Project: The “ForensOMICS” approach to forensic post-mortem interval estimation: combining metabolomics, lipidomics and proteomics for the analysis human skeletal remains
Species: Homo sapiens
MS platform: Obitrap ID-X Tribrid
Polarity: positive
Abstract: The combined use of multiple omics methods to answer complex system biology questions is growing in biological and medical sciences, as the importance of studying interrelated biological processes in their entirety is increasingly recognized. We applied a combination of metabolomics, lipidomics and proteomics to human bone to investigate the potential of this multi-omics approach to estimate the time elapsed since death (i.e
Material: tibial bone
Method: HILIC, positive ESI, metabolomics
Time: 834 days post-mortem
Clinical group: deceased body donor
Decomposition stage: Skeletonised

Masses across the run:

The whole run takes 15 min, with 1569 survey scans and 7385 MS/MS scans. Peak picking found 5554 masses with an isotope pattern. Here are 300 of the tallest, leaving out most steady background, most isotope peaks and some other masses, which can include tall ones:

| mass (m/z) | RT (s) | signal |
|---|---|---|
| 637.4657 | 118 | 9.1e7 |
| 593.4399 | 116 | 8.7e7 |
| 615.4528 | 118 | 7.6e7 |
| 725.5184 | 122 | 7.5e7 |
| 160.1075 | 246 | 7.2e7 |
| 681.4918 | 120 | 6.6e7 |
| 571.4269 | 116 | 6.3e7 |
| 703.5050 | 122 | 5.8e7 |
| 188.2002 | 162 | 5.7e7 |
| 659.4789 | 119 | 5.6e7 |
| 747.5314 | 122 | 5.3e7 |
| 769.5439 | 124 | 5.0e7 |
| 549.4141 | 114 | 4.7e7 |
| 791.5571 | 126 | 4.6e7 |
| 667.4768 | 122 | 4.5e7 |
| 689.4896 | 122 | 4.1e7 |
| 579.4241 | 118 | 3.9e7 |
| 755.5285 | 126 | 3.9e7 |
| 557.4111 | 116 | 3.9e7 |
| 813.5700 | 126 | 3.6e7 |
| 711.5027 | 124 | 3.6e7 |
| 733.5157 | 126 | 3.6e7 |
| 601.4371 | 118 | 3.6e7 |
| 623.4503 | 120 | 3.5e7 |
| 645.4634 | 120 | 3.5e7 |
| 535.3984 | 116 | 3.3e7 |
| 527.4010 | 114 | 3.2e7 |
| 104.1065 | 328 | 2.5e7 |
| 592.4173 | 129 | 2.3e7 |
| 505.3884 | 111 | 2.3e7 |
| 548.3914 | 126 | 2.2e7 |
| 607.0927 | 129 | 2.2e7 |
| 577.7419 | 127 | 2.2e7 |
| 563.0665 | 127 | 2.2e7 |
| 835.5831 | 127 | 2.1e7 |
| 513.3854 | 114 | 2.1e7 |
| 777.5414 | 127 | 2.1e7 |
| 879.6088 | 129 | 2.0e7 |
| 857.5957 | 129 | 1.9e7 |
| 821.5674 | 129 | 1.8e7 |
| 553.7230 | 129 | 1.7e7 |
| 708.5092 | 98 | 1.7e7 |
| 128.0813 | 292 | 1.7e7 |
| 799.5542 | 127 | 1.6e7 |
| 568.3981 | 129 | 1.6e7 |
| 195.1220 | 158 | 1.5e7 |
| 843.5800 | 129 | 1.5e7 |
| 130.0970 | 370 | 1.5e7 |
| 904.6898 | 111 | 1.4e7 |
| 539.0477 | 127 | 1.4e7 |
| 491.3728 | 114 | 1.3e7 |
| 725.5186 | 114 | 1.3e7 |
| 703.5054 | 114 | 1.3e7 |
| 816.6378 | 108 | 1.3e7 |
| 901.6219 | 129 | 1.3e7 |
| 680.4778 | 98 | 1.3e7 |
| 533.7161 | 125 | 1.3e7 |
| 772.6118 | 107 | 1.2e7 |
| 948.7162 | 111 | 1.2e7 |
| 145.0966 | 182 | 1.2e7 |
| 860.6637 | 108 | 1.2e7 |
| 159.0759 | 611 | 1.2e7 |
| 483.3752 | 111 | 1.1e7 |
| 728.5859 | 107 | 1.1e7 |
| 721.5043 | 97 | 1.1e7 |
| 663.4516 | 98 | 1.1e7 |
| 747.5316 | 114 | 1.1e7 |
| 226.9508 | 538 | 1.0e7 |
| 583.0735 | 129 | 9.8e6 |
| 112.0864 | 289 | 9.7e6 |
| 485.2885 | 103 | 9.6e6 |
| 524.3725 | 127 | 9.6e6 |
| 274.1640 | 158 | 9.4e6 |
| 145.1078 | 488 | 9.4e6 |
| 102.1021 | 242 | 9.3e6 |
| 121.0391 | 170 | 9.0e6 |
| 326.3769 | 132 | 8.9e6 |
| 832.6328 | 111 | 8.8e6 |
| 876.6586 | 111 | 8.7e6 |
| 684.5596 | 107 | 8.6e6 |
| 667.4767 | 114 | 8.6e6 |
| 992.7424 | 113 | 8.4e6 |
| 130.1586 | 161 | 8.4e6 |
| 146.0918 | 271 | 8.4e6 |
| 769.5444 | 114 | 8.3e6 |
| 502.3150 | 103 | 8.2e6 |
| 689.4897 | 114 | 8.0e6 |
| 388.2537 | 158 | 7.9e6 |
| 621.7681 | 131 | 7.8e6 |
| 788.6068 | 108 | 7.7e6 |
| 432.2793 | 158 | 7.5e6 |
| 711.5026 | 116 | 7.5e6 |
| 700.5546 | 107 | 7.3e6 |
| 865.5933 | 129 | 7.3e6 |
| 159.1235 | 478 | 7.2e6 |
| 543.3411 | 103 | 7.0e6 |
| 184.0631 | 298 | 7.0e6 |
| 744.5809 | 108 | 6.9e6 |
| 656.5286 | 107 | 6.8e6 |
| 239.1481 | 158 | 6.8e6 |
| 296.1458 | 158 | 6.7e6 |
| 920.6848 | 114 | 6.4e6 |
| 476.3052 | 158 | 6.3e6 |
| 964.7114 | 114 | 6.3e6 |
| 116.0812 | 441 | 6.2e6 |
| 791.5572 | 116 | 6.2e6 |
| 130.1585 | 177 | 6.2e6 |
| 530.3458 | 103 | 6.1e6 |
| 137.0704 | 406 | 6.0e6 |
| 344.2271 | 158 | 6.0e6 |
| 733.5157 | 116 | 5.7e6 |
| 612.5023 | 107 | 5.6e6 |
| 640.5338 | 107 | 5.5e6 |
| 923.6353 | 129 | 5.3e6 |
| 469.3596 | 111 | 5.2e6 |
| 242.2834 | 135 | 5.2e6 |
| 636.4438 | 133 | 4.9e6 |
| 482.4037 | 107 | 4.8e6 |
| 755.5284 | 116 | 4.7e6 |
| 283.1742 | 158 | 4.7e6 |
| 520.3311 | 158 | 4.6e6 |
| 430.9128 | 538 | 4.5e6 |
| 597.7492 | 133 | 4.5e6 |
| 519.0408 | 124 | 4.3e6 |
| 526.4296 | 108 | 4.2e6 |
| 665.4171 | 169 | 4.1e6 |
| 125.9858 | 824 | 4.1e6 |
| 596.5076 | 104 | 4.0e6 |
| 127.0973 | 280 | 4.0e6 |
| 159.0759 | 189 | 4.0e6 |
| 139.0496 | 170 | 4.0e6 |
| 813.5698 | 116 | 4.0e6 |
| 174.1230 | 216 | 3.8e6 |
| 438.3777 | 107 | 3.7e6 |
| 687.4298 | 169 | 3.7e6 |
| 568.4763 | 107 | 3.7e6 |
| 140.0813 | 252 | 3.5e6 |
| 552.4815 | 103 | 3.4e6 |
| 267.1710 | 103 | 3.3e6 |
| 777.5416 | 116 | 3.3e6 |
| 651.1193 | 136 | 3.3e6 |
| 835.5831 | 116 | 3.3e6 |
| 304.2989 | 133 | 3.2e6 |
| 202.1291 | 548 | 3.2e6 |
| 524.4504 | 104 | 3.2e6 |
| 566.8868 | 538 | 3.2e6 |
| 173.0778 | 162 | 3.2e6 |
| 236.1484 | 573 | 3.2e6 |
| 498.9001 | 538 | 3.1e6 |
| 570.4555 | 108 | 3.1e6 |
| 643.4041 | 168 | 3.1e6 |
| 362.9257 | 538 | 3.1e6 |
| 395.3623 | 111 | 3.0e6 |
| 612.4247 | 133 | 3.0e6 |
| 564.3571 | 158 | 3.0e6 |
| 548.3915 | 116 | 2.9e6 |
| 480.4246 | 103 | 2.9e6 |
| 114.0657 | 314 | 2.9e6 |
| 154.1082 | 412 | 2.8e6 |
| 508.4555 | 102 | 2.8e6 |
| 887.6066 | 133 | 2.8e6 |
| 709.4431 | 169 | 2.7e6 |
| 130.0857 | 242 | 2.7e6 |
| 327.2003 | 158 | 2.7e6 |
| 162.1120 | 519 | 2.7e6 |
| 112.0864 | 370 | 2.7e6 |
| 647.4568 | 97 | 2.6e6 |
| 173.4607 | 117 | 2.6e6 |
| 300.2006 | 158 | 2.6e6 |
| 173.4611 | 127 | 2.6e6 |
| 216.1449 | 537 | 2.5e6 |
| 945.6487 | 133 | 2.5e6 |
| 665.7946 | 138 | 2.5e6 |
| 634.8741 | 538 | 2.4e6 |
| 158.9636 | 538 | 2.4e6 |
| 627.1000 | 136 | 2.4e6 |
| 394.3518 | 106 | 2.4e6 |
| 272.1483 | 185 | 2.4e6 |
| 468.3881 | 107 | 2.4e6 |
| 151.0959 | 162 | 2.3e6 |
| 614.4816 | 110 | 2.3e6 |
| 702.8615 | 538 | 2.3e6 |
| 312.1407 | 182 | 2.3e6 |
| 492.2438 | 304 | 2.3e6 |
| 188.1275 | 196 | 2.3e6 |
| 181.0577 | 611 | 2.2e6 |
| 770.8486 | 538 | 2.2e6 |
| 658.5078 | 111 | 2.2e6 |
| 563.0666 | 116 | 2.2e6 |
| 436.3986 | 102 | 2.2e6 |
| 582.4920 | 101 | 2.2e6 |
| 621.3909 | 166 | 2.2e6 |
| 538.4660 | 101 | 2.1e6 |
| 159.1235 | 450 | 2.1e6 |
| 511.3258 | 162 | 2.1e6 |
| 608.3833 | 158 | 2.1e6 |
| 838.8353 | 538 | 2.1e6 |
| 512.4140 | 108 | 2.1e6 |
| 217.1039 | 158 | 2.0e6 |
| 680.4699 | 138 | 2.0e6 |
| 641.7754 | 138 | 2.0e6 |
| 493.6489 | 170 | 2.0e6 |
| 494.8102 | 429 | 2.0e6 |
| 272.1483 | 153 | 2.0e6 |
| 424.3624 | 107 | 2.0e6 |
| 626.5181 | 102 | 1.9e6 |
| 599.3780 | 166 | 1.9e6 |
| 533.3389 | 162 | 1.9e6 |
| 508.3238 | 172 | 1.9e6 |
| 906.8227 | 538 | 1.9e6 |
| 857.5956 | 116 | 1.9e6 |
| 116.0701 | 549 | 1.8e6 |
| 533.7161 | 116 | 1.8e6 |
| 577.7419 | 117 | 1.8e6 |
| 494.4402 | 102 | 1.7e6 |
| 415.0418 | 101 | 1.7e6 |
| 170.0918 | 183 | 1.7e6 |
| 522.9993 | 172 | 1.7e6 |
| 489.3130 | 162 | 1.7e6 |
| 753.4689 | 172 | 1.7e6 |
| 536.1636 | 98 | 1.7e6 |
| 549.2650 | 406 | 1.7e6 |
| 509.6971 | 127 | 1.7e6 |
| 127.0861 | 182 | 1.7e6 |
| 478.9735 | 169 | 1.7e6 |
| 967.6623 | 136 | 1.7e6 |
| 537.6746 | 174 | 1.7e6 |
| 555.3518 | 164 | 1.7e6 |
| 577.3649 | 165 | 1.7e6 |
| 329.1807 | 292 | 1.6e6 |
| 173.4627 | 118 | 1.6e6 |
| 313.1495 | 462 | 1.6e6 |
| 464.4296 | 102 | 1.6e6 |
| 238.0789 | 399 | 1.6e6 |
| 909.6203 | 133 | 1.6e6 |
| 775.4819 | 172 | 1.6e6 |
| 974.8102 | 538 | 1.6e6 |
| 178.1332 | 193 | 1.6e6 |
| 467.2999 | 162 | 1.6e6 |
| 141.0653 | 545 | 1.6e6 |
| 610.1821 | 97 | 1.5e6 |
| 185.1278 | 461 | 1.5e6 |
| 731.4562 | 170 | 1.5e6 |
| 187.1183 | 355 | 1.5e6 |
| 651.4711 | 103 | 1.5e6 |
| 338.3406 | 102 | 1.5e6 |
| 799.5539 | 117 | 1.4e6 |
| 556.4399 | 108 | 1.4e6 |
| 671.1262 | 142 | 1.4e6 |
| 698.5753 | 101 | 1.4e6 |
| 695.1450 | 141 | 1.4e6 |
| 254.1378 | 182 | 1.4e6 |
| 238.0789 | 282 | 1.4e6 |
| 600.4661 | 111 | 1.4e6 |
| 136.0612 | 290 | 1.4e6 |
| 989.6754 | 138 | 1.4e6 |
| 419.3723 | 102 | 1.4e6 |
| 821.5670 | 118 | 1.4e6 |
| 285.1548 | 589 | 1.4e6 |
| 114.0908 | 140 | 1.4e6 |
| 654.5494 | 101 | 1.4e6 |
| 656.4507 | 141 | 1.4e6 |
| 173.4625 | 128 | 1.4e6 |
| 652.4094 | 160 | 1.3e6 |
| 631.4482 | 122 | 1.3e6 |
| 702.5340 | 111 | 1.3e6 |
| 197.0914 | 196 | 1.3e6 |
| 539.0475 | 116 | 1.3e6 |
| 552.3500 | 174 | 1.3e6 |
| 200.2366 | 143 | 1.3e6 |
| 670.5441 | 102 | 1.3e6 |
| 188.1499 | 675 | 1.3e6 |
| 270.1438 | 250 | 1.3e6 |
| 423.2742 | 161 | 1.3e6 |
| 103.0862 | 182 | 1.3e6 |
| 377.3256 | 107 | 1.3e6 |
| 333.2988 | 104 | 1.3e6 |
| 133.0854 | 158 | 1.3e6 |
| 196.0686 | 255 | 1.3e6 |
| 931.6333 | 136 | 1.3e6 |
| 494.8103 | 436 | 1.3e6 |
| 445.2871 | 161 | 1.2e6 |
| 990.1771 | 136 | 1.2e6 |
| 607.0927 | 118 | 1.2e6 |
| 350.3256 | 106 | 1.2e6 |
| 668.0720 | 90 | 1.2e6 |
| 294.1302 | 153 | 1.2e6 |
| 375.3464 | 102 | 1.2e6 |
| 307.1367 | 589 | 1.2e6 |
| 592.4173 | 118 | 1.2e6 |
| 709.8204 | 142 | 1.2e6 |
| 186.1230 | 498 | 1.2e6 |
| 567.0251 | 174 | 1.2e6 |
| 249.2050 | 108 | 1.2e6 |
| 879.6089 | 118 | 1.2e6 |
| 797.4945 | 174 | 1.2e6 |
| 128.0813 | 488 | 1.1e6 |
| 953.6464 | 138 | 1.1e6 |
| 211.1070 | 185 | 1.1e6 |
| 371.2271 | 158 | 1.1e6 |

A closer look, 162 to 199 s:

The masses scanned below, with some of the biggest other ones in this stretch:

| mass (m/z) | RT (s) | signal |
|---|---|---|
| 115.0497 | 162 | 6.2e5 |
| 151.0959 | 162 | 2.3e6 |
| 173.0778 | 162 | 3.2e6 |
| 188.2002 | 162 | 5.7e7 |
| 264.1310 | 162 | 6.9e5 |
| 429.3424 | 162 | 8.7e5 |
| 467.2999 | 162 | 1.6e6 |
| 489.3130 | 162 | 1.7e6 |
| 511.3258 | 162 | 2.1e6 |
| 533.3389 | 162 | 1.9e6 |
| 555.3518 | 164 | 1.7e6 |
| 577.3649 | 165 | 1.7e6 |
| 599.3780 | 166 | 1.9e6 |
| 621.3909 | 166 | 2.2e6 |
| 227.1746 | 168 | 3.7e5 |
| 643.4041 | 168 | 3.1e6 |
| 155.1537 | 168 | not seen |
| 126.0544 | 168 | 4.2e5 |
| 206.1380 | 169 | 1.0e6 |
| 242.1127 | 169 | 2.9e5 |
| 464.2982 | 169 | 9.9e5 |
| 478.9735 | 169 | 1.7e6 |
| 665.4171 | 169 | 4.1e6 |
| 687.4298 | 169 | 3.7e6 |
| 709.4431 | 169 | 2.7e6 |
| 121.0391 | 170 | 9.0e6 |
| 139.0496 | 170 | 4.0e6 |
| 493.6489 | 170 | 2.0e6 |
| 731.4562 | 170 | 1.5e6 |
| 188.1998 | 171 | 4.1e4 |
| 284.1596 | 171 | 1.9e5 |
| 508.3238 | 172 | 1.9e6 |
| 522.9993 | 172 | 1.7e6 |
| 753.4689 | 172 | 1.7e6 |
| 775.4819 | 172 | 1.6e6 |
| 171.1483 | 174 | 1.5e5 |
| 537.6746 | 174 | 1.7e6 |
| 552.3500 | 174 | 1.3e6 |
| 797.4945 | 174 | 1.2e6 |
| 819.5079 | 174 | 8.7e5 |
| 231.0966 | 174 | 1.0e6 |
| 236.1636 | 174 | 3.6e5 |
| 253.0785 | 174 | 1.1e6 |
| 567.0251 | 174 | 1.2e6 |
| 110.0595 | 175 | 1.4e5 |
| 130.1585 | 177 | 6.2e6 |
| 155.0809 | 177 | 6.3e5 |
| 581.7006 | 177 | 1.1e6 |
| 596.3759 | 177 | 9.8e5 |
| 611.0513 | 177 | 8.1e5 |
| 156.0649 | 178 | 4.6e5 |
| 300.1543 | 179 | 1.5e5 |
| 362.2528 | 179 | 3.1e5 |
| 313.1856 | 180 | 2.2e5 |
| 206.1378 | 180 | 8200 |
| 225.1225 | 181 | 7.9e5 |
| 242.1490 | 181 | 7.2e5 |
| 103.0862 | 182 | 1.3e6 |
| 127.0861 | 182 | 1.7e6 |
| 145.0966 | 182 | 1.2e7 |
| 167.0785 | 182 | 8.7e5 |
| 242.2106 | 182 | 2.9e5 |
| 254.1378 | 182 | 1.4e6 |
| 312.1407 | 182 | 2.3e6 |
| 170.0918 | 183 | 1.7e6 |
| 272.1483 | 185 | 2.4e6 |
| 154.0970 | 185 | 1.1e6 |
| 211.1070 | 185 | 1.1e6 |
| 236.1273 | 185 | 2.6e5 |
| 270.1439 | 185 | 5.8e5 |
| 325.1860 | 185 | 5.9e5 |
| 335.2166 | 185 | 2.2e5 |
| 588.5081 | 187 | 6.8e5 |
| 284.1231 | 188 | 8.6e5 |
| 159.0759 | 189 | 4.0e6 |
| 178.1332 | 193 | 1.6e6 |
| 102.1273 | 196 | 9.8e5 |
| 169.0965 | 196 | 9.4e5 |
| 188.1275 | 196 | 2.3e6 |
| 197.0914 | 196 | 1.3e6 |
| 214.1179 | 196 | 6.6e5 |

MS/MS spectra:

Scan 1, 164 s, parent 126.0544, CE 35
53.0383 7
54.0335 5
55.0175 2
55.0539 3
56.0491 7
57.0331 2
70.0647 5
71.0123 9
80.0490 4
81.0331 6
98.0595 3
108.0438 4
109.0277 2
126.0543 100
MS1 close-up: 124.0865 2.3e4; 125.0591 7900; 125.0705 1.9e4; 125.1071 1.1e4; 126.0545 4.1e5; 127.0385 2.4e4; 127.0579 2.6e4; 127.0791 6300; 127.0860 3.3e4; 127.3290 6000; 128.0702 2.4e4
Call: Ion formula C6H8NO2+; adduct and structure open.
Annotated peaks:
126.0543: precursor
109.0277: C6H5O2+ (loss of NH3)
108.0438: C6H6NO+ (loss of H2O)
98.0595: C5H8NO+ (loss of CO)
81.0331: C5H5O+ (loss of CH3NO)
80.0490: C5H6N+ (loss of CH2O2)
71.0123: C3H3O2+ (loss of C3H5N)
70.0647: C4H8N+ (loss of C2O2)
57.0331: C3H5O+ (loss of C3H3NO)
56.0491: C3H6N+ (loss of C3H2O2)
55.0539: C4H7+ (loss of C2HNO2)
55.0175: C3H3O+ (loss of C3H5NO)
54.0335: C3H4N+ (loss of C3H4O2)
53.0383: C4H5+ (loss of C2H3NO2)

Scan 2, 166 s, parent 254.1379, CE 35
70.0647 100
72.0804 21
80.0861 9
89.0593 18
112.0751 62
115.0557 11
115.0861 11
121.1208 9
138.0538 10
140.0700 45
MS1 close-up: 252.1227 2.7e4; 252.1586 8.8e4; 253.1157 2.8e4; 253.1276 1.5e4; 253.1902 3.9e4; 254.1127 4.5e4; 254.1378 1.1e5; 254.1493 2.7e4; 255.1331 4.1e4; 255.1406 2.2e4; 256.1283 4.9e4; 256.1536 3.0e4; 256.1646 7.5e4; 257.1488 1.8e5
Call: Ion formula C13H20NO4+; adduct and structure open.
Annotated peaks:
140.0700: C7H10NO2+ (loss of C6H10O2)
138.0538: C7H8NO2+ (loss of C6H12O2)
112.0751: C6H10NO+ (loss of C7H10O3)
89.0593: C4H9O2+ (loss of C9H11NO2)
72.0804: C4H10N+ (loss of C9H10O4)
70.0647: C4H8N+ (loss of C9H12O4)

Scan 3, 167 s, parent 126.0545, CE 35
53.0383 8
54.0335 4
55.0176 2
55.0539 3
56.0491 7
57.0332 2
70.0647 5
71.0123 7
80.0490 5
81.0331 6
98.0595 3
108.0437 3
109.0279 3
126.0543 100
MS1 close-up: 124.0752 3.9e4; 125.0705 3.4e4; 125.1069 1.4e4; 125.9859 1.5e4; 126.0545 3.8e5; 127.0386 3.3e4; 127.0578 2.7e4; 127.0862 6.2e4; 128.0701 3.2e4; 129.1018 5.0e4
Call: Ion formula C6H8NO2+; adduct and structure open.
Annotated peaks:
126.0543: precursor
109.0279: C6H5O2+ (loss of NH3)
108.0437: C6H6NO+ (loss of H2O)
98.0595: C5H8NO+ (loss of CO)
81.0331: C5H5O+ (loss of CH3NO)
80.0490: C5H6N+ (loss of CH2O2)
71.0123: C3H3O2+ (loss of C3H5N)
70.0647: C4H8N+ (loss of C2O2)
57.0332: C3H5O+ (loss of C3H3NO)
56.0491: C3H6N+ (loss of C3H2O2)
55.0539: C4H7+ (loss of C2HNO2)
55.0176: C3H3O+ (loss of C3H5NO)
54.0335: C3H4N+ (loss of C3H4O2)
53.0383: C4H5+ (loss of C2H3NO2)

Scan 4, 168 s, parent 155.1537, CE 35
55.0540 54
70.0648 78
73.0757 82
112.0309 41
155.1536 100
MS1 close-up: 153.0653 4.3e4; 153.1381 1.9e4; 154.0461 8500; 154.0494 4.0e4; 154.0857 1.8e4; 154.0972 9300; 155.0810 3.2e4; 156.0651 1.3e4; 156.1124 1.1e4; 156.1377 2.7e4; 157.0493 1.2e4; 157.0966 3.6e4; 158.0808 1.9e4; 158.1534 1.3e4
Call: Likely formula C9H18N2 ([M+H]+, ion C9H19N2+).
Candidates for C9H18N2 [M+H]+, with the chance of each:
3-ethyl-1,4,4-trimethyl-5-methylideneimidazolidine, C=C1N(C)CN(CC)C1(C)C (0.28)
N-(1-cyclobutylethyl)-N-methylethanimidamide, CC(=N)N(C)C(C)C1CCC1 (0.05)
N,N-dimethyl-N'-(4-methylpent-1-en-2-yl)methanimidamide, C=C(CC(C)C)N=CN(C)C (0.04)
something else (0.63)
Annotated peaks:
155.1536: precursor
73.0757: C3H9N2+ (loss of C6H10)
70.0648: C4H8N+ (loss of C5H11N)
55.0540: C4H7+ (loss of C5H12N2)

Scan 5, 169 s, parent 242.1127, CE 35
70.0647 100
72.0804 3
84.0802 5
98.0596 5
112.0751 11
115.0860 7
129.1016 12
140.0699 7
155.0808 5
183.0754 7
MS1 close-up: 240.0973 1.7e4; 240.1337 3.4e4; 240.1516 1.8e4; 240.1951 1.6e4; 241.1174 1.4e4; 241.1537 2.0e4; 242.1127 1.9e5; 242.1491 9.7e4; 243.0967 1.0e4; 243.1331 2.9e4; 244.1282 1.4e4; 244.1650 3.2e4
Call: Likely formula C10H15N3O4 ([M+H]+, ion C10H16N3O4+). Likely class: Carboxylic acids and derivatives.
Annotated peaks:
183.0754: C8H11N2O3+ (loss of C2H5NO)
155.0808: C7H11N2O2+ (loss of C3H5NO2)
140.0699: C7H10NO2+ (loss of C3H6N2O2)
129.1016: C6H13N2O+ (loss of C4H3NO3)
115.0860: C5H11N2O+ (loss of C5H5NO3)
112.0751: C6H10NO+ (loss of C4H6N2O3)
98.0596: C5H8NO+ (loss of C5H8N2O3)
84.0802: C5H10N+ (loss of C5H6N2O4)
70.0647: C4H8N+ (loss of C6H8N2O4)

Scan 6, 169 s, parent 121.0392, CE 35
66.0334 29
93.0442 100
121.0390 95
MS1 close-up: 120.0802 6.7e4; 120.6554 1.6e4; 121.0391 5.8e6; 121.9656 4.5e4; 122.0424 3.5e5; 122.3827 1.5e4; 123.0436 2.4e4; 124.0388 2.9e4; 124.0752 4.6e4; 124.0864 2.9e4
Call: Ion formula C6H5N2O+; adduct and structure open.
Annotated peaks:
121.0390: precursor
93.0442: C5H5N2+ (loss of CO)
66.0334: C4H4N+ (loss of C2HNO)

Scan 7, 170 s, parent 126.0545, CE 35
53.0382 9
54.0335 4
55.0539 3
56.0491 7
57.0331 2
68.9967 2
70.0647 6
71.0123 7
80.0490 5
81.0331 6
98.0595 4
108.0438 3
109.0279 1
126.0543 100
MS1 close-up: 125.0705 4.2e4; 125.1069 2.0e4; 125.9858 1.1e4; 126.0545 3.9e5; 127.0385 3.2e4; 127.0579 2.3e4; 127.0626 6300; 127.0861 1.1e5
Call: Ion formula C6H8NO2+; adduct and structure open. May be an in-source fragment.
Annotated peaks:
126.0543: precursor
109.0279: C6H5O2+ (loss of NH3)
108.0438: C6H6NO+ (loss of H2O)
98.0595: C5H8NO+ (loss of CO)
81.0331: C5H5O+ (loss of CH3NO)
80.0490: C5H6N+ (loss of CH2O2)
71.0123: C3H3O2+ (loss of C3H5N)
70.0647: C4H8N+ (loss of C2O2)
68.9967: C3HO2+ (loss of C3H7N)
57.0331: C3H5O+ (loss of C3H3NO)
56.0491: C3H6N+ (loss of C3H2O2)
55.0539: C4H7+ (loss of C2HNO2)
54.0335: C3H4N+ (loss of C3H4O2)
53.0382: C4H5+ (loss of C2H3NO2)

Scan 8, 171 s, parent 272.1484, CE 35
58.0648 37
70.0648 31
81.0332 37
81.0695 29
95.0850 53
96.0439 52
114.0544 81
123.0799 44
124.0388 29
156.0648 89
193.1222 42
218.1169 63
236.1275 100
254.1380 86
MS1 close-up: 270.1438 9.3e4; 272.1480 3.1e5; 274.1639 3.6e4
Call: Likely formula C13H21NO5 ([M+H]+, ion C13H22NO5+).
Annotated peaks:
254.1380: C13H20NO4+ (loss of H2O)
236.1275: C13H18NO3+ (loss of 2 H2O)
218.1169: C13H16NO2+ (loss of 3 H2O)
193.1222: C12H17O2+ (loss of CH5NO3)
156.0648: C7H10NO3+ (loss of C6H12O2)
124.0388: C6H6NO2+ (loss of C7H16O3)
123.0799: C8H11O+ (loss of C5H11NO4)
114.0544: C5H8NO2+ (loss of C8H14O3)
96.0439: C5H6NO+ (loss of C8H16O4)
95.0850: C7H11+ (loss of C6H11NO5)
81.0695: C6H9+ (loss of C7H13NO5)
81.0332: C5H5O+ (loss of C8H17NO4)
70.0648: C4H8N+
58.0648: C3H8N+

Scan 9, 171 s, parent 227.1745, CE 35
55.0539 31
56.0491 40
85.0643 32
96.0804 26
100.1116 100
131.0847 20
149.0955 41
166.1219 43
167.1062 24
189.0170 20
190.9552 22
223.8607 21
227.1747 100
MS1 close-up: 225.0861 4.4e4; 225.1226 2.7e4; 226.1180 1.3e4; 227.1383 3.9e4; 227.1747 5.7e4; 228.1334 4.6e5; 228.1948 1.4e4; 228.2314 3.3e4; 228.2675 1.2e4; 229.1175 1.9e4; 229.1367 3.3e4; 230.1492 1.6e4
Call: Ion formula C12H23N2O2+; adduct and structure open.
Candidates for C12H22N2O2 [M+H]+, with the chance of each:
1,8-diazacyclotetradeca-7,14-diene-7,14-diol, OC1=NCCCCCC(O)=NCCCCC1 (0.09)
1,8-diazacyclotetradecane-2,7-dione, O=C1CCCCC(=O)NCCCCCCN1 (0.06)
CC1(CNC(=O)NCC2(C)COC2)CCC1 (0.03)
something else (0.82)
Annotated peaks:
227.1747: precursor
167.1062: C10H15O2+ (loss of C2H8N2)
166.1219: C10H16NO+ (loss of C2H7NO)
149.0955: C10H13O+
131.0847: C10H11+
100.1116: C6H14N+ (loss of C6H9NO2)
96.0804: C6H10N+ (loss of C6H13NO2)
85.0643: C5H9O+ (loss of C7H14N2O)
56.0491: C3H6N+ (loss of C9H17NO2)
55.0539: C4H7+ (loss of C8H16N2O2)

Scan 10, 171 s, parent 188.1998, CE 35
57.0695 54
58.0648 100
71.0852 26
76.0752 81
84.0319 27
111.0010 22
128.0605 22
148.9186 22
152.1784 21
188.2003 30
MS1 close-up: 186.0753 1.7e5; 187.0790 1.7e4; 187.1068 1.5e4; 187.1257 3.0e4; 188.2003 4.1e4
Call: Likely formula C11H25NO ([M+H]+, ion C11H26NO+). Likely class: Organonitrogen compounds.
Annotated peaks:
188.2003: precursor
76.0752: C3H10NO+ (loss of C8H16)
71.0852: C5H11+ (loss of C6H15NO)
58.0648: C3H8N+ (loss of C8H18O)
57.0695: C4H9+ (loss of C7H17NO)

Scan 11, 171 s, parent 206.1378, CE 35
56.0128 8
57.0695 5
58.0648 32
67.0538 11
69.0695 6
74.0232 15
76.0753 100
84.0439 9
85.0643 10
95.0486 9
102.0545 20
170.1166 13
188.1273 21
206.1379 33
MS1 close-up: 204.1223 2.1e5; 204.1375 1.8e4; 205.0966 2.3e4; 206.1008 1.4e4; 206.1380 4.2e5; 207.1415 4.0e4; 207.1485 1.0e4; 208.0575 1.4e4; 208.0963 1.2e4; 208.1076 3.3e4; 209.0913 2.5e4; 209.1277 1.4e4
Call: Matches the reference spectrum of Dexpanthenol. Formula C9H19NO4, ion [M+H]+, structure CC(C)(CO)C(O)C(=O)NCCCO. No standard was run, so an isomer is possible. Belongs to Fatty Acyls.
Annotated peaks:
206.1379: precursor
188.1273: C9H18NO3+ (loss of H2O)
170.1166: C9H16NO2+ (loss of 2 H2O)
102.0545: C4H8NO2+ (piece *C(=O)NCCCO)
95.0486: C6H7O+
85.0643: C5H9O+ (loss of C4H11NO3)
84.0439: C4H6NO+
76.0753: C3H10NO+ (loss of C6H10O3)
74.0232: C2H4NO2+ (loss of C7H16O2)
69.0695: C5H9+ (loss of C4H11NO4)
67.0538: C5H7+
58.0648: C3H8N+ (loss of C6H12O4)
57.0695: C4H9+ (loss of C5H11NO4)
56.0128: C2H2NO+

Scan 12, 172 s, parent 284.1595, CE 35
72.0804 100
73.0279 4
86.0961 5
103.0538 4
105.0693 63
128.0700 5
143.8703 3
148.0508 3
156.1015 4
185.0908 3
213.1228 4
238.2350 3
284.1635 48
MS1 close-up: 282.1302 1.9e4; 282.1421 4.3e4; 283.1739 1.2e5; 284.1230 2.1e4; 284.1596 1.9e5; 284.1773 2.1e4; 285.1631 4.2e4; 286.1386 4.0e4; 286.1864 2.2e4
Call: Best ion formula, uncertain: C13H22N3O4+.
Annotated peaks:
128.0700: C6H10NO2+ (loss of C7H12N2O2)
105.0693: C8H9+ (loss of C5H13N3O4)
86.0961: C5H12N+ (loss of C8H10N2O4)
73.0279: C3H5O2+
72.0804: C4H10N+

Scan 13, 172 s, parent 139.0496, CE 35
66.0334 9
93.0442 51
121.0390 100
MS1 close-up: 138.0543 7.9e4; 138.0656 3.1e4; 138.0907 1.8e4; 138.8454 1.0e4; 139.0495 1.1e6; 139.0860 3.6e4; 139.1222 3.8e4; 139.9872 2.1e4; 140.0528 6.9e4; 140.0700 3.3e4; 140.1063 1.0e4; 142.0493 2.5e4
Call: Likely formula C6H6N2O2 ([M+H]+, ion C6H7N2O2+).
Candidates for C6H6N2O2 [M+H]+, with the chance of each:
Urocanic acid, O=C(O)C=Cc1cnc[nH]1 (0.24)
2-aminonicotinic acid, Nc1ncccc1C(=O)O (0.09)
something else (0.67)
Annotated peaks:
121.0390: C6H5N2O+ (loss of H2O)
93.0442: C5H5N2+ (loss of CH2O2)
66.0334: C4H4N+ (loss of C2H3NO2)

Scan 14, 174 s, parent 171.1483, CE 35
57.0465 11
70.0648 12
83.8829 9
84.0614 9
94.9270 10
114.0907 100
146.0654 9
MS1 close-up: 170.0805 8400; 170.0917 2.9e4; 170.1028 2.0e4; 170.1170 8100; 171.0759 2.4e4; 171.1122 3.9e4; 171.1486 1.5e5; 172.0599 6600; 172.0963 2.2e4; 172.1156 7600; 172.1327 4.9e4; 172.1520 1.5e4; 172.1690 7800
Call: Ion formula C9H19N2O+; adduct and structure open.
Candidates for C9H18N2O [M+H]+, with the chance of each:
1,3-bis(prop-2-enylamino)propan-2-ol, C=CCNCC(O)CNCC=C (0.11)
something else (0.89)
Annotated peaks:
114.0907: C6H12NO+ (loss of C3H7N)
70.0648: C4H8N+ (loss of C5H11NO)

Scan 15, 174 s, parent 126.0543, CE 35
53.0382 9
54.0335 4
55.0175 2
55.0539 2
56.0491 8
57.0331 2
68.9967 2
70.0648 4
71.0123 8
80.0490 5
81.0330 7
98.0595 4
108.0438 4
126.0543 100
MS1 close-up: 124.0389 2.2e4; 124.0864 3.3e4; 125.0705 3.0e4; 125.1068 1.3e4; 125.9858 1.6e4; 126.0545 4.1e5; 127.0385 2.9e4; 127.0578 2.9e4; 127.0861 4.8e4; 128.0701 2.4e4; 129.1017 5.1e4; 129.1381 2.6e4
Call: Ion formula C6H8NO2+; adduct and structure open. May be an in-source fragment.
Annotated peaks:
126.0543: precursor
108.0438: C6H6NO+ (loss of H2O)
98.0595: C5H8NO+ (loss of CO)
81.0330: C5H5O+ (loss of CH3NO)
80.0490: C5H6N+ (loss of CH2O2)
71.0123: C3H3O2+ (loss of C3H5N)
70.0648: C4H8N+ (loss of C2O2)
68.9967: C3HO2+ (loss of C3H7N)
57.0331: C3H5O+ (loss of C3H3NO)
56.0491: C3H6N+ (loss of C3H2O2)
55.0539: C4H7+ (loss of C2HNO2)
55.0175: C3H3O+ (loss of C3H5NO)
54.0335: C3H4N+ (loss of C3H4O2)
53.0382: C4H5+ (loss of C2H3NO2)

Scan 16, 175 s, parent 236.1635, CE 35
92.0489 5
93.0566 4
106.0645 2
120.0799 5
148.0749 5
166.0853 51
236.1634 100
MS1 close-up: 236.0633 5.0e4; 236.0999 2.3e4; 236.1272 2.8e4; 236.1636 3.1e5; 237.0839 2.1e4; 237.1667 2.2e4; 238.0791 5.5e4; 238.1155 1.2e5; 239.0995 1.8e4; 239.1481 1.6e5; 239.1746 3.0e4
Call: Likely formula C14H21NO2 ([M+H]+, ion C14H22NO2+). Likely class: Pyridines and derivatives.
Annotated peaks:
236.1634: precursor
166.0853: C9H12NO2+ (loss of C5H10)
148.0749: C9H10NO+ (loss of C5H12O)
120.0799: C8H10N+ (loss of C6H12O2)
92.0489: C6H6N+ (loss of C8H16O2)

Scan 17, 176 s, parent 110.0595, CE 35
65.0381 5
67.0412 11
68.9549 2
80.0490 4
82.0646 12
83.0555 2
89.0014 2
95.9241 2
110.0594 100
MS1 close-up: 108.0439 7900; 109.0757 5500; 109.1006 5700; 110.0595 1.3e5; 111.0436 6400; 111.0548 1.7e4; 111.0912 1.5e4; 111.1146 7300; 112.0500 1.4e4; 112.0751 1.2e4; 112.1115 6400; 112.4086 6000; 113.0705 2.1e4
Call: Likely formula C6H7NO ([M+H]+, ion C6H8NO+).
Candidates for C6H7NO [M+H]+, with the chance of each:
3-Hydroxy-2-methylpyridine, Cc1ncccc1O (0.16)
something else (0.84)
Annotated peaks:
110.0594: precursor
82.0646: C5H8N+ (loss of CO)
80.0490: C5H6N+ (loss of CH2O)
65.0381: C5H5+ (loss of CH3NO)

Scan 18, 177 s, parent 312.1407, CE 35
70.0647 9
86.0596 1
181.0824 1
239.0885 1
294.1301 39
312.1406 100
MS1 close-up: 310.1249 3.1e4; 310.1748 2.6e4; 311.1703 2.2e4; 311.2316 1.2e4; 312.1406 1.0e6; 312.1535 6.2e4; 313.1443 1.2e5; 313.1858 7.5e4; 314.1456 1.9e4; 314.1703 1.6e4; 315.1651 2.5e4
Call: Neutral losses: H2O to 294.1301. Formula candidates: C13H23NNaO6+, score 0.69; C19H22NOS+, score 0.30. The first would be C13H23NO6 as [M+Na]+. Assuming C13H23NNaO6+: assigned ions: 294.1301 C13H21NNaO5+, 70.0647 C4H8N+.

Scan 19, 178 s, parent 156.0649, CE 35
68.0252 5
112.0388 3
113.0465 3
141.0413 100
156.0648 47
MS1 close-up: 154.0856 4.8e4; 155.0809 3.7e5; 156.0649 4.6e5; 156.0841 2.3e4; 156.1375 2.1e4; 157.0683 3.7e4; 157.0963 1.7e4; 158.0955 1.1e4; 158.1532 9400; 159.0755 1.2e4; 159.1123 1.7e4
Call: Ion formula C7H10NO3+; adduct and structure open.
Annotated peaks:
156.0648: precursor
141.0413: C6H7NO3+•

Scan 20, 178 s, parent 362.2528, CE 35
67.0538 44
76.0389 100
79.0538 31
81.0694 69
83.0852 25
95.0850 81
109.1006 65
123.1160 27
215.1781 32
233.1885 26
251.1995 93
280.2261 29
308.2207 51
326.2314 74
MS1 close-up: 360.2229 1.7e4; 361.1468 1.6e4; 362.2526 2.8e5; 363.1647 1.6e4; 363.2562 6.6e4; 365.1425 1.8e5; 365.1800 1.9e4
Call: Likely formula C18H35NO6 ([M+H]+, ion C18H36NO6+). Likely class: Carboxylic acids and derivatives.
Candidates for C18H35NO6 [M+H]+, with the chance of each:
O=C(O)CNC(=O)CCCCCCCC(O)C(O)CCCCCCO (in silico) (0.16)
something else (0.84)
Annotated peaks:
326.2314: C18H32NO4+ (loss of 2 H2O)
308.2207: C18H30NO3+ (loss of 3 H2O)
280.2261: C17H30NO2+
251.1995: C16H27O2+
233.1885: C16H25O+
215.1781: C16H23+
123.1160: C9H15+
109.1006: C8H13+
95.0850: C7H11+
83.0852: C6H11+
81.0694: C6H9+
79.0538: C6H7+
76.0389: C2H6NO2+
67.0538: C5H7+

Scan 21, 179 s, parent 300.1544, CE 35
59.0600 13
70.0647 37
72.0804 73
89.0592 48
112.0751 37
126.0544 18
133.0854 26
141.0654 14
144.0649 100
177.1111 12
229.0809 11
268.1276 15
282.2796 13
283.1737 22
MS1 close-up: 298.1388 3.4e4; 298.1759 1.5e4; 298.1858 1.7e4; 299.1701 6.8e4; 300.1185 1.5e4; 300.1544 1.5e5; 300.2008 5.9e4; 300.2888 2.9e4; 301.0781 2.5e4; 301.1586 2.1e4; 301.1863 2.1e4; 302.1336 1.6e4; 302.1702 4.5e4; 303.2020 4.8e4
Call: Likely formula C13H21N3O5 ([M+H]+, ion C13H22N3O5+).
Annotated peaks:
268.1276: C12H18N3O4+ (loss of CH4O)
229.0809: C9H13N2O5+ (loss of C4H9N)
177.1111: C8H17O4+ (loss of C5H5N3O)
144.0649: C6H10NO3+ (loss of C7H12N2O2)
141.0654: C6H9N2O2+ (loss of C7H13NO3)
133.0854: C6H13O3+ (loss of C7H9N3O2)
126.0544: C6H8NO2+ (loss of C7H14N2O3)
112.0751: C6H10NO+ (loss of C7H12N2O4)
89.0592: C4H9O2+
72.0804: C4H10N+
70.0647: C4H8N+
59.0600: C2H7N2+

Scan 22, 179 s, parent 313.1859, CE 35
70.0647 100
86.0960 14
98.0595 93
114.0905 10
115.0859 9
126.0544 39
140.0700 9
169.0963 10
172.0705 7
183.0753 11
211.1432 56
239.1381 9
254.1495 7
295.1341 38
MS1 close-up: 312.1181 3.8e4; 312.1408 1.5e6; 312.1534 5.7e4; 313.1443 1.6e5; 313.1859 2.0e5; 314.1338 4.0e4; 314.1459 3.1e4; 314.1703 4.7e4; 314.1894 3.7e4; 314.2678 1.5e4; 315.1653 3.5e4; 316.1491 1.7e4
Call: Likely formula C14H24N4O4 ([M+H]+, ion C14H25N4O4+). Likely class: Carboxylic acids and derivatives.
Candidates for C14H24N4O4 [M+H]+, with the chance of each:
CC(C)CC(NC(=O)C1CCCN1C=O)C(=O)NCC(N)=O (0.12)
CCC(C)C(NC(=O)C1CCCN1C=O)C(=O)NCC(N)=O (in silico) (0.04)
something else (0.84)
Annotated peaks:
239.1381: C12H19N2O3+ (loss of C2H6N2O)
211.1432: C11H19N2O2+ (loss of C3H6N2O2)
183.0753: C8H11N2O3+ (loss of C6H14N2O)
172.0705: C6H10N3O3+ (loss of C8H15NO)
169.0963: C8H13N2O2+ (loss of C6H12N2O2)
140.0700: C7H10NO2+ (loss of C7H15N3O2)
126.0544: C6H8NO2+ (loss of C8H17N3O2)
115.0859: C5H11N2O+ (loss of C9H14N2O3)
114.0905: C6H12NO+ (loss of C8H13N3O3)
98.0595: C5H8NO+
86.0960: C5H12N+
70.0647: C4H8N+

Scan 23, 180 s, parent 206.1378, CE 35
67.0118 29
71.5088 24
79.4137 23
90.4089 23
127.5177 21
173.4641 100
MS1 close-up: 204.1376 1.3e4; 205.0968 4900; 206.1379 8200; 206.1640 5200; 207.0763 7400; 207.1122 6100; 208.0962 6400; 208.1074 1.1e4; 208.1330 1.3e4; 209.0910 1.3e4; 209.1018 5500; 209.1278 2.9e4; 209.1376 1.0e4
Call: Ion formula C9H20NO4+; adduct and structure open. A better scan would help confirm this. Some main peaks are unassigned, so the spectrum may be mixed.

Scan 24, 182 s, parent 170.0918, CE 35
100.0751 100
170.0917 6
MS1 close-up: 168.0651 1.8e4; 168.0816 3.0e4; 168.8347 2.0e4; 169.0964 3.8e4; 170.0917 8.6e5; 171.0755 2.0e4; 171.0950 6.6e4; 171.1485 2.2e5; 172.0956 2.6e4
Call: Likely formula C7H11N3O2 ([M+H]+, ion C7H12N3O2+).
Candidates for C7H11N3O2 [M+H]+, with the chance of each:
COC1CC2C(=O)N=C(N)N2C1 (0.46)
something else (0.54)
Annotated peaks:
170.0917: precursor
100.0751: C5H10NO+ (loss of C2H2N2O)

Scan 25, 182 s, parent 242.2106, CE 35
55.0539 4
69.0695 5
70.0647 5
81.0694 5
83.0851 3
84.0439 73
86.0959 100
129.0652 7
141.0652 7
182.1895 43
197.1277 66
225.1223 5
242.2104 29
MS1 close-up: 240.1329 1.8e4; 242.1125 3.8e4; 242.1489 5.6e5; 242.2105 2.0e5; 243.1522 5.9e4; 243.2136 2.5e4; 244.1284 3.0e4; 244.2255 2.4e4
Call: Ion formula C14H28NO2+; adduct and structure open.
Annotated peaks:
242.2104: precursor
182.1895: C12H24N+ (loss of C2H4O2)
86.0959: C5H12N+ (loss of C9H16O2)
84.0439: C4H6NO+ (loss of C10H22O)
81.0694: C6H9+ (loss of C8H19NO2)
70.0647: C4H8N+ (loss of C10H20O2)
69.0695: C5H9+ (loss of C9H19NO2)
55.0539: C4H7+ (loss of C10H21NO2)

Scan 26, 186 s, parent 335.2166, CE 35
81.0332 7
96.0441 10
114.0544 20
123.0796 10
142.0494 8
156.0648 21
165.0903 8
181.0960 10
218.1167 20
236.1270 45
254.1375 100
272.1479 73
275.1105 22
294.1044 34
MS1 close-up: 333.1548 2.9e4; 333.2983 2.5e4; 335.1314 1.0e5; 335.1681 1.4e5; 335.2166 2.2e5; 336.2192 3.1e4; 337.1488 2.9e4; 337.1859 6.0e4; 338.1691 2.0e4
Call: Formula candidates: C15H31N2O6+, score 0.88. The first would be C15H30N2O6 as [M+H]+. Assuming C15H31N2O6+: fragment formulas: 272.1479 C13H22NO5+, 254.1375 C13H20NO4+, 236.1270 C13H18NO3+, 218.1167 C13H16NO2+, 181.0960 C9H13N2O2+, 165.0903 C10H13O2+, 156.0648 C7H10NO3+, 142.0494 C6H8NO3+, 123.0796 C8H11O+, 114.0544 C5H8NO2+, 96.0441 C5H6NO+, 81.0332 C5H5O+. The spectrum may be mixed.

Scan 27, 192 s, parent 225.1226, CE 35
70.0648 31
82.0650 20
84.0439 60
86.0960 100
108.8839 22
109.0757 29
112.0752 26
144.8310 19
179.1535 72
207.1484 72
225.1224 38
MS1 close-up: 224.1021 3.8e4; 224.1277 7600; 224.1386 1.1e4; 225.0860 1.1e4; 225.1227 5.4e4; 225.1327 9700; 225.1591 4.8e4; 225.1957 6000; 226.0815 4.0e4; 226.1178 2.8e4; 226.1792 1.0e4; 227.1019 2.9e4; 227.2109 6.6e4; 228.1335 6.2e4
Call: Ion formula C11H17N2O3+; adduct and structure open. A better scan would help confirm this. The spectrum may be mixed.
Candidates for C11H18N2O4 [M+H-H2O]+, with the chance of each:
Pyroglutamylleucine, CC(C)CC(NC(=O)C1CCC(=O)N1)C(=O)O (0.10)
something else (0.90)
Annotated peaks:
225.1224: precursor
112.0752: C6H10NO+ (loss of C5H7NO2)
109.0757: C6H9N2+ (loss of C5H8O3)
86.0960: C5H12N+ (loss of C6H5NO3)
84.0439: C4H6NO+ (loss of C7H11NO2)
82.0650: C5H8N+ (loss of C6H9NO3)
70.0648: C4H8N+ (loss of C7H9NO3)

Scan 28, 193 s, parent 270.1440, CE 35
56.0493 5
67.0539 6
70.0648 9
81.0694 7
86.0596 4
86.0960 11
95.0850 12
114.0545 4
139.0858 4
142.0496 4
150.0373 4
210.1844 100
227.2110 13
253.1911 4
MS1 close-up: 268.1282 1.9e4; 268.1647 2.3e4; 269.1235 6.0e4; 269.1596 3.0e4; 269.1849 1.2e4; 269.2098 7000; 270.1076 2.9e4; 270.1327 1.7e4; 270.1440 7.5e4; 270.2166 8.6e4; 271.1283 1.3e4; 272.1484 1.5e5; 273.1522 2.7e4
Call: Best ion formula, uncertain: C12H20N3O4+. A better scan would help confirm this. Some main peaks are unassigned, so the spectrum may be mixed. The spectrum may be mixed.

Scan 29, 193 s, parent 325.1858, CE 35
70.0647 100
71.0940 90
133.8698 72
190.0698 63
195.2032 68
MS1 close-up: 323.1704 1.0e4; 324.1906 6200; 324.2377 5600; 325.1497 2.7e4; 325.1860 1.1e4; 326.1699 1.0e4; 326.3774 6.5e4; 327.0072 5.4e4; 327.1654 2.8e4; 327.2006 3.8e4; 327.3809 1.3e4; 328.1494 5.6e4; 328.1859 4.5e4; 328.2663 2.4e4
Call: Ion formula C15H25N4O4+; adduct and structure open. A better scan would help confirm this. The spectrum may be mixed.

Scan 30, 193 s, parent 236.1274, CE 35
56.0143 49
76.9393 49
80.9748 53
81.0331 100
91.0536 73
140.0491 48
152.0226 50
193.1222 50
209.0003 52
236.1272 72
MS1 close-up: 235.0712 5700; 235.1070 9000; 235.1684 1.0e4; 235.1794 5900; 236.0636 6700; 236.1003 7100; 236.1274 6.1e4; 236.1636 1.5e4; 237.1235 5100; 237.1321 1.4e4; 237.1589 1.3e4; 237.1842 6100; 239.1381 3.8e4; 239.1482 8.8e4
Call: This mass peaks at the same time as that of scan 8, and the two masses fit one molecule, C13H21NO5, as [M+H]+ there and [M+H-2H2O]+ here. That would make the ion C13H18NO3+.
Annotated peaks:
236.1272: precursor
193.1222: C12H17O2+ (loss of HNCO)
140.0491: C10H6N+
91.0536: C7H7+ (loss of C6H11NO3)
81.0331: C5H5O+ (loss of C8H13NO2)

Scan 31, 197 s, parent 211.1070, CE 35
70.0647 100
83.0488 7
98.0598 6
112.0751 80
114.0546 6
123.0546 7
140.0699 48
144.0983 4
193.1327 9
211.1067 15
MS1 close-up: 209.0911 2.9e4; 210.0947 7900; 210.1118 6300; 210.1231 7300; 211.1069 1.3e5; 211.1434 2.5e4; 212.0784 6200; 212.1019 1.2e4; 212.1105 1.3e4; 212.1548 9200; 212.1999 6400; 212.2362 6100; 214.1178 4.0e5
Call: Ion formula C10H15N2O3+; adduct and structure open. Likely class: Carboxylic acids and derivatives.
Candidates for C10H16N2O4 [M+H-H2O]+, with the chance of each:
CC(=O)N1CCCC1C(=O)NC(C)C(=O)O (in silico) (0.15)
something else (0.85)
Annotated peaks:
211.1067: precursor
140.0699: C7H10NO2+ (loss of C3H5NO)
123.0546: C6H7N2O+ (loss of C4H8O2)
114.0546: C5H8NO2+ (loss of C5H7NO)
112.0751: C6H10NO+ (loss of C4H5NO2)
98.0598: C5H8NO+ (loss of C5H7NO2)
83.0488: C5H7O+ (loss of C5H8N2O2)
70.0647: C4H8N+ (loss of C6H7NO3)

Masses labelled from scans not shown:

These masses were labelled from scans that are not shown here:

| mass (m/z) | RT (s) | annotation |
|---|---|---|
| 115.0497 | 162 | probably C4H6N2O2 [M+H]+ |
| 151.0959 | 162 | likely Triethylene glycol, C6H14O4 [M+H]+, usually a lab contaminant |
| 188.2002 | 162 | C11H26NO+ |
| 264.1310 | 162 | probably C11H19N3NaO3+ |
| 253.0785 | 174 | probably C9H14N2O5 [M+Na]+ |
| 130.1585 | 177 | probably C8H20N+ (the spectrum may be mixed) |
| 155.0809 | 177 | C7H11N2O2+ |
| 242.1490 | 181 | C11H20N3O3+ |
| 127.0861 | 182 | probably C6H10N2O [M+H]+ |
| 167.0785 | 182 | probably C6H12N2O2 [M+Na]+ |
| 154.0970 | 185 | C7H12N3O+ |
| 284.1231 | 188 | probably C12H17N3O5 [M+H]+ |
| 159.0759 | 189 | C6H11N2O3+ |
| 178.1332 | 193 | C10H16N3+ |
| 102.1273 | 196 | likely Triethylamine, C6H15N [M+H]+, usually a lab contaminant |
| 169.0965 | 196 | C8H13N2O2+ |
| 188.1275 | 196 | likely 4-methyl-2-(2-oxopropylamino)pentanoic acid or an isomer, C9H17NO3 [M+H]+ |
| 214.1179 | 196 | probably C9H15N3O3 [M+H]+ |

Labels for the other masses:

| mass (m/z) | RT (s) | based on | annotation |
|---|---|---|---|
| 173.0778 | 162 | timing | probably [M+Na]+ of the molecule that gives 151.0959 (likely Triethylene glycol), usually a lab contaminant |
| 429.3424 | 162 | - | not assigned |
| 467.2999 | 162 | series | probably a PEG-type polymer or detergent, in a series with steps of C2H4O |
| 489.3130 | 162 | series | probably a PEG-type polymer or detergent, in a series with steps of C2H4O |
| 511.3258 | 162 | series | probably a PEG-type polymer or detergent, in a series with steps of C2H4O |
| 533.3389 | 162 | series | probably a PEG-type polymer or detergent, in a series with steps of C2H4O |
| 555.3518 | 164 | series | probably a PEG-type polymer or detergent, in a series with steps of C2H4O |
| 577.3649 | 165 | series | probably a PEG-type polymer or detergent, in a series with steps of C2H4O |
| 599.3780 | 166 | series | probably a PEG-type polymer or detergent, in a series with steps of C2H4O |
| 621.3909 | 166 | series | probably a PEG-type polymer or detergent, in a series with steps of C2H4O |
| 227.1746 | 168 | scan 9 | C12H23N2O2+ |
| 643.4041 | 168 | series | probably a PEG-type polymer or detergent, in a series with steps of C2H4O |
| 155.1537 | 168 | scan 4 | probably C9H18N2 [M+H]+ (not in the survey scan, so doubtful) |
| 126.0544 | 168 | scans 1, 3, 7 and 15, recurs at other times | C6H8NO2+ (perhaps background, or a peak's tail) |
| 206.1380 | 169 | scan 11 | putatively Dexpanthenol, C9H19NO4 [M+H]+ |
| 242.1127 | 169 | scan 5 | probably C10H15N3O4 [M+H]+ |
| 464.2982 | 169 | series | probably a PEG-type polymer or detergent, in a series with steps of C2H4O |
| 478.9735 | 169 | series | probably a PEG-type polymer or detergent, in a series with steps of C2H4O |
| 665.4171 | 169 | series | probably a PEG-type polymer or detergent, in a series with steps of C2H4O |
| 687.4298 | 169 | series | probably a PEG-type polymer or detergent, in a series with steps of C2H4O |
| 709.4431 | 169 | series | probably a PEG-type polymer or detergent, in a series with steps of C2H4O |
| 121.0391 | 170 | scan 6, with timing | probably [M+H-H2O]+ of the molecule that gives 139.0496 (C6H6N2O2) |
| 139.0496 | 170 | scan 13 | probably C6H6N2O2 [M+H]+ |
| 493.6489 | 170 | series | probably a PEG-type polymer or detergent, in a series with steps of C2H4O |
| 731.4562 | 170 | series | probably a PEG-type polymer or detergent, in a series with steps of C2H4O |
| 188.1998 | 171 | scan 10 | probably C11H25NO [M+H]+ |
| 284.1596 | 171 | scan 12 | tentatively C13H22N3O4+ |
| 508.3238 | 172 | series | probably a PEG-type polymer or detergent, in a series with steps of C2H4O |
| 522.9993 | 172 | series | probably a PEG-type polymer or detergent, in a series with steps of C2H4O |
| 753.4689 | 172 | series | probably a PEG-type polymer or detergent, in a series with steps of C2H4O |
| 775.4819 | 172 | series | probably a PEG-type polymer or detergent, in a series with steps of C2H4O |
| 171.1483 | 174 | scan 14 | C9H19N2O+ |
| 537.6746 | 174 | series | probably a PEG-type polymer or detergent, in a series with steps of C2H4O |
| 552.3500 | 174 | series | probably a PEG-type polymer or detergent, in a series with steps of C2H4O |
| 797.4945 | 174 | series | probably a PEG-type polymer or detergent, in a series with steps of C2H4O |
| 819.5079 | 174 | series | probably a PEG-type polymer or detergent, in a series with steps of C2H4O |
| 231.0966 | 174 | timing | probably [M+H]+ of the molecule that gives 253.0785 (C9H14N2O5) |
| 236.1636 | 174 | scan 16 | probably C14H21NO2 [M+H]+ |
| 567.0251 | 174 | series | probably a PEG-type polymer or detergent, in a series with steps of C2H4O |
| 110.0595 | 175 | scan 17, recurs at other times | probably C6H7NO [M+H]+ (perhaps background, or a peak's tail) |
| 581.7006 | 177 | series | probably a PEG-type polymer or detergent, in a series with steps of C2H4O |
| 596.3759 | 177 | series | probably a PEG-type polymer or detergent, in a series with steps of C2H4O |
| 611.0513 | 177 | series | probably a PEG-type polymer or detergent, in a series with steps of C2H4O |
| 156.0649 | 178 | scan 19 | C7H10NO3+ |
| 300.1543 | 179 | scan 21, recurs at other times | probably C13H21N3O5 [M+H]+ (perhaps background, or a peak's tail) |
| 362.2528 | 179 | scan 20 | probably C18H35NO6 [M+H]+ |
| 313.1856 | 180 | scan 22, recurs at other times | probably C14H24N4O4 [M+H]+ (perhaps background, or a peak's tail) |
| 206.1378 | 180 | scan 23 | probably C9H20NO4+ (the spectrum may be mixed) |
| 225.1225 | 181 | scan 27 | probably C11H17N2O3+ (the spectrum may be mixed) |
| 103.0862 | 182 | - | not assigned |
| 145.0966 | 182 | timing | probably [M+H]+ of the molecule that gives 167.0785 (C6H12N2O2) |
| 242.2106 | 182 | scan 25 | C14H28NO2+ |
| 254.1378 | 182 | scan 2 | C13H20NO4+ |
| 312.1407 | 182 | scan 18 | not assigned |
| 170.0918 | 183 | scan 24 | probably C7H11N3O2 [M+H]+ |
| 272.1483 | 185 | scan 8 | probably C13H21NO5 [M+H]+ |
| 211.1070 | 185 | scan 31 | C10H15N2O3+ |
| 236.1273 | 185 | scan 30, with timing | probably [M+H-2H2O]+ of the molecule that gives 272.1483 (C13H21NO5) |
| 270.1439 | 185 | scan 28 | tentatively C12H20N3O4+ (the spectrum may be mixed) |
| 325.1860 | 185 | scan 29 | probably C15H25N4O4+ (the spectrum may be mixed) |
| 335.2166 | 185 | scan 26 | not assigned |
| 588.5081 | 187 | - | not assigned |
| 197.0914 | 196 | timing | probably [M+H-NH3]+ of the molecule that gives 214.1179 (C9H15N3O3) |

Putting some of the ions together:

- At 162 s, 2 masses probably come from one molecule, likely Triethylene glycol (C6H14O4), usually a lab contaminant: 151.0959 [M+H]+ and 173.0778 [M+Na]+.
- At 170 s, 2 masses probably come from one molecule, C6H6N2O2: 139.0496 [M+H]+ and 121.0391 [M+H-H2O]+.
- At 174 s, 2 masses probably come from one molecule, C9H14N2O5: 253.0785 [M+Na]+ and 231.0966 [M+H]+.
- At 182 s, 2 masses probably come from one molecule, C6H12N2O2: 167.0785 [M+Na]+ and 145.0966 [M+H]+.
- At 185 s, 2 masses probably come from one molecule, C13H21NO5: 272.1483 [M+H]+ and 236.1273 [M+H-2H2O]+.
- At 196 s, 2 masses probably come from one molecule, C9H15N3O3: 214.1179 [M+H]+ and 197.0914 [M+H-NH3]+.